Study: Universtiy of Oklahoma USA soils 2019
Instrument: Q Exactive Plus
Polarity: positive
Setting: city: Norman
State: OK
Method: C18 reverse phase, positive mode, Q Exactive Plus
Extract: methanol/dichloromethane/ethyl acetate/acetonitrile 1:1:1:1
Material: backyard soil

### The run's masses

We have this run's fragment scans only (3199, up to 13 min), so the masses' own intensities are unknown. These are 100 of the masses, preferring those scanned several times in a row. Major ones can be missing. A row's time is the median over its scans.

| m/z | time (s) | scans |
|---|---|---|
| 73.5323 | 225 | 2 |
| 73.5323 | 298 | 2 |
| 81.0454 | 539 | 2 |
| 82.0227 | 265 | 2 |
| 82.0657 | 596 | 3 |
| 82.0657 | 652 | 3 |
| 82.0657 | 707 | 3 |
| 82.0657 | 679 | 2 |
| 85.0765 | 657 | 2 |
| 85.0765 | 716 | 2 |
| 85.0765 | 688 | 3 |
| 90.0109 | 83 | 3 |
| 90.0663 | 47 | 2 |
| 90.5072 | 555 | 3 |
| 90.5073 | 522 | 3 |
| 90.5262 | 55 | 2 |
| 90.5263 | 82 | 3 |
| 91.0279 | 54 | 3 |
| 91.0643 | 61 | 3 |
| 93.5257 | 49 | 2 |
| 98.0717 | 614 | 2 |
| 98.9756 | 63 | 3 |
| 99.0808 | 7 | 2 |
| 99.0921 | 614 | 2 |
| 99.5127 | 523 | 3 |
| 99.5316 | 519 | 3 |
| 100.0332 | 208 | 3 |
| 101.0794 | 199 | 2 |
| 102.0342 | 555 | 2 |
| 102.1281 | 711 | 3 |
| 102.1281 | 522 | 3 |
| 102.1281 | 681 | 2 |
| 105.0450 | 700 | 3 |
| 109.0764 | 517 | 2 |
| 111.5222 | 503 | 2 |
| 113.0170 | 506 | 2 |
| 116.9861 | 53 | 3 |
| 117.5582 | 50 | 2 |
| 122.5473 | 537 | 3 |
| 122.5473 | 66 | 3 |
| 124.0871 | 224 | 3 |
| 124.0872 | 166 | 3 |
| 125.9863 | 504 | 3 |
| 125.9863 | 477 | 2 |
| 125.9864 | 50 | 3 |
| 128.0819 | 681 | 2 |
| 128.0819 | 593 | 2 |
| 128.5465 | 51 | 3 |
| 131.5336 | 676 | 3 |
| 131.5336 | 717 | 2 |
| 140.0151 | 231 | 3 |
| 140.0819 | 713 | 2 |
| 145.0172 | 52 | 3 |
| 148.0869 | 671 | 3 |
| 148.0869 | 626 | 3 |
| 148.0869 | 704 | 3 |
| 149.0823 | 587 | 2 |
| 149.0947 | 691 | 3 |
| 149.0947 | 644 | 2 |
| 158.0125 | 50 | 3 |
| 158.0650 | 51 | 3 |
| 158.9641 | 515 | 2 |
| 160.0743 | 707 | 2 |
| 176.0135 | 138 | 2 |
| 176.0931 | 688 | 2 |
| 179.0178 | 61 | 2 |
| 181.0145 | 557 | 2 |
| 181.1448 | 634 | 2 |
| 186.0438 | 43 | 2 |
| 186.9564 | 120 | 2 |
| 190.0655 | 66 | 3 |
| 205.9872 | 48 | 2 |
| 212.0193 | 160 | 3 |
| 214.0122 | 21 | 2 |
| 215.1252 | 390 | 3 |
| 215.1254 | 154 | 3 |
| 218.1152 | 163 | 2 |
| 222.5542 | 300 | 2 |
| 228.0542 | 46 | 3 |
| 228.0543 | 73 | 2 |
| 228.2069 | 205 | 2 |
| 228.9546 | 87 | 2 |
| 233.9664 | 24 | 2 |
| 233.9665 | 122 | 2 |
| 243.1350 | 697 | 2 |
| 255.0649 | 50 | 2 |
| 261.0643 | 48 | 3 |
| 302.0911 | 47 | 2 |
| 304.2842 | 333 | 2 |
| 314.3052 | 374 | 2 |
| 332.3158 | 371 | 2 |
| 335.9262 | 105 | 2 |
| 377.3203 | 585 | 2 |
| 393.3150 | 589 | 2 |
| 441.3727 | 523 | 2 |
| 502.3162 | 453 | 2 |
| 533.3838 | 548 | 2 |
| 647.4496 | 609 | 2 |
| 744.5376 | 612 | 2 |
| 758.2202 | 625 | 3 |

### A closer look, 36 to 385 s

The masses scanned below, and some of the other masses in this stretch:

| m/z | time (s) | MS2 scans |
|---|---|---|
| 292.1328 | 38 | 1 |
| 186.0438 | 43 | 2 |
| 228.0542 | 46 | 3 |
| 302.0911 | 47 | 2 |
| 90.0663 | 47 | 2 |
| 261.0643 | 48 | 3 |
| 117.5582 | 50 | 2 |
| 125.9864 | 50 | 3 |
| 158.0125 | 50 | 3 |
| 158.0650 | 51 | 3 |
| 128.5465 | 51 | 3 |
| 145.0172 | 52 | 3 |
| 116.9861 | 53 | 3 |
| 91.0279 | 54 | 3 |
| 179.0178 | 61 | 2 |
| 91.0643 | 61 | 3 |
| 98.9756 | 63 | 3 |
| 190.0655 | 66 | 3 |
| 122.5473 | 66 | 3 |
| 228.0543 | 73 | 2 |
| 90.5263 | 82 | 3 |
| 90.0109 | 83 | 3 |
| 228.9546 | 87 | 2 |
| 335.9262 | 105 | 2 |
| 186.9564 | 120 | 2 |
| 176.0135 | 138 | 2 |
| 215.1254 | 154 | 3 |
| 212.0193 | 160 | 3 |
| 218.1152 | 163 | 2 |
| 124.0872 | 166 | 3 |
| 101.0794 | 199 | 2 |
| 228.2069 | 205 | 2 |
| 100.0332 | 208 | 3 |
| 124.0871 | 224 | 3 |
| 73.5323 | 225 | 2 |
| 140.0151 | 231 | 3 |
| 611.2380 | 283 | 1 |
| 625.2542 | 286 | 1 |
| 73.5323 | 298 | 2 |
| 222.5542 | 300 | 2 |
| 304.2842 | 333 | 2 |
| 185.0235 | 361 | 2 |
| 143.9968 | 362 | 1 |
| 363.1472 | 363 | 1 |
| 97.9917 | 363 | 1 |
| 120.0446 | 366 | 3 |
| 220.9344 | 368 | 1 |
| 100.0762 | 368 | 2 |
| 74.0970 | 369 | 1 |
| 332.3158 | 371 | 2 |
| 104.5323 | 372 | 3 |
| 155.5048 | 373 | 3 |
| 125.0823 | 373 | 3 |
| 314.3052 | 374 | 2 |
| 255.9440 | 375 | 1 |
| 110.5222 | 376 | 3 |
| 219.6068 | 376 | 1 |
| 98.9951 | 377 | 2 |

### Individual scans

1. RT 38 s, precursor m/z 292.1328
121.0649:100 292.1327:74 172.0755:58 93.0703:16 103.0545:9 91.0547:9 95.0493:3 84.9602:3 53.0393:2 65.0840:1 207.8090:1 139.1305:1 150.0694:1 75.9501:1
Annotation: Tentative formulas, best first: C19H18NO2+, score 0.81. If right, neutral C19H17NO2, [M+H]+. Low-mass fragments fit 103.0545 C8H7+, 93.0703 C7H9+, 91.0547 C7H7+.

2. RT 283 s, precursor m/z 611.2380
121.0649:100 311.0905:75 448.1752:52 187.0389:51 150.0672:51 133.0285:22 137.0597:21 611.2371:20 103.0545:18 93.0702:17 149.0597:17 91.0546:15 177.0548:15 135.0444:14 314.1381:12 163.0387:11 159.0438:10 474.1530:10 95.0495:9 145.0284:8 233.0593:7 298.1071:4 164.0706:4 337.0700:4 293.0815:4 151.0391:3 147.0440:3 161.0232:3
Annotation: [M+H]+ of C35H34N2O8; a weak lead is COc1cc(C2Oc3ccc(C=CC(=O)NCCc4ccc(O)cc4)cc3OC2C(=O)NCCc2ccc(O)cc2)ccc1O or something close to it.
Possible structures for C35H34N2O8 [M+H]+ (probability): COc1cc(C2Oc3ccc(C=CC(=O)NCCc4ccc(O)cc4)cc3OC2C(=O)NCCc2ccc(O)cc2)ccc1O, p=40%; COc1cc(O)cc(C2Oc3ccc(C=CC(=O)NCCc4ccc(O)cc4)cc3OC2C(=O)NCCc2ccc(O)cc2)c1, p=16%; other, p=44%

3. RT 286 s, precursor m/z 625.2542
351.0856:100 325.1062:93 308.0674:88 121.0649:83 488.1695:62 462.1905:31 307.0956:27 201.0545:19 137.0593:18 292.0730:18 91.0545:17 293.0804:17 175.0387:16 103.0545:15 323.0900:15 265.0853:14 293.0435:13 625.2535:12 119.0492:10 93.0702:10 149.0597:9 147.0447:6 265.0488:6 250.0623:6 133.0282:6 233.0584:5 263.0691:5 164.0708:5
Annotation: Fragments: 488.1695 C28H26NO7+, 351.0856 C20H15O6+, 325.1062 C19H17O5+, 121.0649 C8H9O+. [M+H]+ of C36H36N2O8; best candidate, uncertain: Grossamide or its isomer, COc1cc(C2Oc3c(OC)cc(C=CC(=O)NCCc4ccc(O)cc4)cc3C2C(=O)NCCc2ccc(O)cc2)ccc1O.
Possible structures for C36H36N2O8 [M+H]+ (probability): Grossamide or its isomer, COc1cc(C2Oc3c(OC)cc(C=CC(=O)NCCc4ccc(O)cc4)cc3C2C(=O)NCCc2ccc(O)cc2)ccc1O, p=52%; COc1cc(C=C(C(=O)NCCc2ccc(O)cc2)C(=Cc2ccc(O)c(OC)c2)C(=O)NCCc2ccc(O)cc2)ccc1O, p=3%; other, p=45%

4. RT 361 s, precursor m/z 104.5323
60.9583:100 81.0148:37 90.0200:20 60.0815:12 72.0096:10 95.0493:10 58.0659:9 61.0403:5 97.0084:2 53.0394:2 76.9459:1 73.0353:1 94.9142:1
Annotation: Not annotated.

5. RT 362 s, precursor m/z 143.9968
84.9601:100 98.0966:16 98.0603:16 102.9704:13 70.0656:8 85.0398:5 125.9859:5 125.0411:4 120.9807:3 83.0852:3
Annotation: Likely calcium adduct ion: CaC4H5N2Na+. This scan alone may not settle the call.

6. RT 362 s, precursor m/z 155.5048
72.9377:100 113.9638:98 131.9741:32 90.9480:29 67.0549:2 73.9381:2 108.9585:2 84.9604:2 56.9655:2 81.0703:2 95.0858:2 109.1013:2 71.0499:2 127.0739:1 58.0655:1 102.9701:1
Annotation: Likely inorganic or metal-containing ion.

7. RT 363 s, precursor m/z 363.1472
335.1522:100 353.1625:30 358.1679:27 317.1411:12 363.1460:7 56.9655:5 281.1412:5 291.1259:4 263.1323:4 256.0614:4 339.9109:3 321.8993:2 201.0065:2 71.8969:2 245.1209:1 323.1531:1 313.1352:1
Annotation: Neutral losses: CO to 335.1522, CH2O2 to 317.1411.

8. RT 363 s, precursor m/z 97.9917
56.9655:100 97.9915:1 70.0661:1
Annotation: Likely inorganic or metal-containing ion. This scan alone may not settle the call.

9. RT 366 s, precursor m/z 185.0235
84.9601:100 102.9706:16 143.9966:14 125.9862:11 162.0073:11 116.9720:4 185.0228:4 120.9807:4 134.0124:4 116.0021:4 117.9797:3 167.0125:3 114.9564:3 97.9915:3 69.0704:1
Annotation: Likely calcium adduct ion: CaC5H9N2O3+.

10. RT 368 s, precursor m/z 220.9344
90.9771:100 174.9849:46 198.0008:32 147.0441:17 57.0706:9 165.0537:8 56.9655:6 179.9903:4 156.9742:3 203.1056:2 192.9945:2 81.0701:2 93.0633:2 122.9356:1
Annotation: Likely inorganic or metal-containing ion.

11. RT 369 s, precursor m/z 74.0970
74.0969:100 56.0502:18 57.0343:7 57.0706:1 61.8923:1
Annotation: Best ion formula, uncertain: C4H12N+.

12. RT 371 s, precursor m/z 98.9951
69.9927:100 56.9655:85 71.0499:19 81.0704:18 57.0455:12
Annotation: Likely inorganic or metal-containing ion. This scan alone may not settle the call.

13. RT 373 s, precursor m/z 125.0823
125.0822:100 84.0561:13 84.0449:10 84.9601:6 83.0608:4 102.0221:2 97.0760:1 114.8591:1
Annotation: Ion formula C5H9N4+; adduct and structure open.

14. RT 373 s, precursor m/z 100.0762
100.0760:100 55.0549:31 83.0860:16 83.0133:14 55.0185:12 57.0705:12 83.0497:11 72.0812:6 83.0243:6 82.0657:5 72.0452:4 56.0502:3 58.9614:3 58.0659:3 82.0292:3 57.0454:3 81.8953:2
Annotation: Ion C5H10NO+, likely [M+H]+ of C5H9NO; structure open.

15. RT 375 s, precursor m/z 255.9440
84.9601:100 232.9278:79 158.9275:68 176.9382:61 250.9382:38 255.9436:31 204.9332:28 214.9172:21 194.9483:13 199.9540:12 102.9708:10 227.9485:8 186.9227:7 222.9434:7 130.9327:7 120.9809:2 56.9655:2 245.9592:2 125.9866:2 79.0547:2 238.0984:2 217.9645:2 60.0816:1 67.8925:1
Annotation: Likely inorganic or metal-containing ion.

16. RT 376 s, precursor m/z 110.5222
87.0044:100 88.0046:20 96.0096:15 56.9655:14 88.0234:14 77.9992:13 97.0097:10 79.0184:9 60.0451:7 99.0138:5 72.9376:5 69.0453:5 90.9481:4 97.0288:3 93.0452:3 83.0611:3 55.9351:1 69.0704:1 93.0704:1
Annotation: Unknown.

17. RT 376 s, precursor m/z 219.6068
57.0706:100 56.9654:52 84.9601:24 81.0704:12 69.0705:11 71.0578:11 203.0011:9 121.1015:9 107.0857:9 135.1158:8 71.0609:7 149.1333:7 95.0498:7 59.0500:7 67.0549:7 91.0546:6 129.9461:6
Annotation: Not annotated.

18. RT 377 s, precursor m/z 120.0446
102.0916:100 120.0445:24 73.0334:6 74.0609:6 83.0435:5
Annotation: Best ion formula, uncertain: C7H6NO+.

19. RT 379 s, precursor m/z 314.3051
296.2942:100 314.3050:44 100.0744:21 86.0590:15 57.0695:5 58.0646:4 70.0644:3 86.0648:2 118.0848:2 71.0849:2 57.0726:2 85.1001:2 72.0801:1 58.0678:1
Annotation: Fragments: 296.2942 C19H38NO+, 57.0695 C4H9+. Ion C19H40NO2+, likely [M+H]+ of C19H39NO2; structure open.

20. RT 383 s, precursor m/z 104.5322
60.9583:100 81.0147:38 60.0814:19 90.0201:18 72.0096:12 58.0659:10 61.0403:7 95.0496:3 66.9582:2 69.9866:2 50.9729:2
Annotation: Unassigned.

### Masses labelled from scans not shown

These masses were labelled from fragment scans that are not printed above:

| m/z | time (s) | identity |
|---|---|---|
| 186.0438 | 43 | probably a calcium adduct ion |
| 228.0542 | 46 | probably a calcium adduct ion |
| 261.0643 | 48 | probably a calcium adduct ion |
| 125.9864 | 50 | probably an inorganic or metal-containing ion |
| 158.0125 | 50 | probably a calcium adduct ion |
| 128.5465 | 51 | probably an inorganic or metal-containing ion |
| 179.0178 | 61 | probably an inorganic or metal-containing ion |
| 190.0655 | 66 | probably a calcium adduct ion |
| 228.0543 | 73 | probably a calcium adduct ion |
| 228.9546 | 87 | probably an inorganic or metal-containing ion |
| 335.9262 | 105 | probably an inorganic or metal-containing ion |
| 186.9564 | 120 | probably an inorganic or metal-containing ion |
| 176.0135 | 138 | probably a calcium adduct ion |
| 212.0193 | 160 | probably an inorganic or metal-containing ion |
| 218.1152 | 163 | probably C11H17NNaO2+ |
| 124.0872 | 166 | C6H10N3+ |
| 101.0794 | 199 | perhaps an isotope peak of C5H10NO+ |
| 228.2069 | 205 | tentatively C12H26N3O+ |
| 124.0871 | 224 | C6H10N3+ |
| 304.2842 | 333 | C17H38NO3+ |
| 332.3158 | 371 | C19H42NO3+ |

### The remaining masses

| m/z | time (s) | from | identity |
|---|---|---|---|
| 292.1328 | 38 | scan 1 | unknown |
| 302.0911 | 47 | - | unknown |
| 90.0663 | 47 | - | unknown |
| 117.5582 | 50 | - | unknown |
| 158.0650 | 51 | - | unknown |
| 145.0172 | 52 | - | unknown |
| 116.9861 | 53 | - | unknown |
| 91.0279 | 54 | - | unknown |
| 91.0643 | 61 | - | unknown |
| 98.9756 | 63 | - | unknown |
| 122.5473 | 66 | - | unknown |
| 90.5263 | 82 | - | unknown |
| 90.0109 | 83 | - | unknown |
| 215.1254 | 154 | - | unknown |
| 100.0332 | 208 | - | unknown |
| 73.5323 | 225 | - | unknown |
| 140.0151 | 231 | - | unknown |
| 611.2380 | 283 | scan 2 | tentatively COc1cc(C2Oc3ccc(C=CC(=O)NCCc4ccc(O)cc4)cc3OC2C(=O)NCCc2ccc(O)cc2)ccc1O or an isomer, C35H34N2O8 [M+H]+ |
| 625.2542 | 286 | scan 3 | tentatively Grossamide or its isomer, C36H36N2O8 [M+H]+ |
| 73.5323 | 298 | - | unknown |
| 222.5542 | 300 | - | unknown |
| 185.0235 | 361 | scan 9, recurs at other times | probably a calcium adduct ion (perhaps background, or a peak's tail) |
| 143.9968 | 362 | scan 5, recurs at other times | probably a calcium adduct ion (perhaps background, or a peak's tail) |
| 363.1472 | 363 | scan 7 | unknown |
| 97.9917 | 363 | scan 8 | probably an inorganic or metal-containing ion |
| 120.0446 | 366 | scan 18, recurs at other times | tentatively C7H6NO+ (perhaps background, or a peak's tail) |
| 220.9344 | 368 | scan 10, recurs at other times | probably an inorganic or metal-containing ion (perhaps background, or a peak's tail) |
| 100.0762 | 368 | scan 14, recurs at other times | probably C5H9NO [M+H]+ (perhaps background, or a peak's tail) |
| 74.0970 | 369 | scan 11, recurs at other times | tentatively C4H12N+ (perhaps background, or a peak's tail) |
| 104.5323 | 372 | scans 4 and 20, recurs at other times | unknown (perhaps background, or a peak's tail) |
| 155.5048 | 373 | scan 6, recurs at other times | probably an inorganic or metal-containing ion (perhaps background, or a peak's tail) |
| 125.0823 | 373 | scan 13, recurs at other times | probably C5H9N4+ (perhaps background, or a peak's tail) |
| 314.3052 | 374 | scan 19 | probably C19H39NO2 [M+H]+ |
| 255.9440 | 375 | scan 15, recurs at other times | probably an inorganic or metal-containing ion (perhaps background, or a peak's tail) |
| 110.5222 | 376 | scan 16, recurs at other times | unknown (perhaps background, or a peak's tail) |
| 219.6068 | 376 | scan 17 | unknown |
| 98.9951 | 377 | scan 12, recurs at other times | probably an inorganic or metal-containing ion (perhaps background, or a peak's tail) |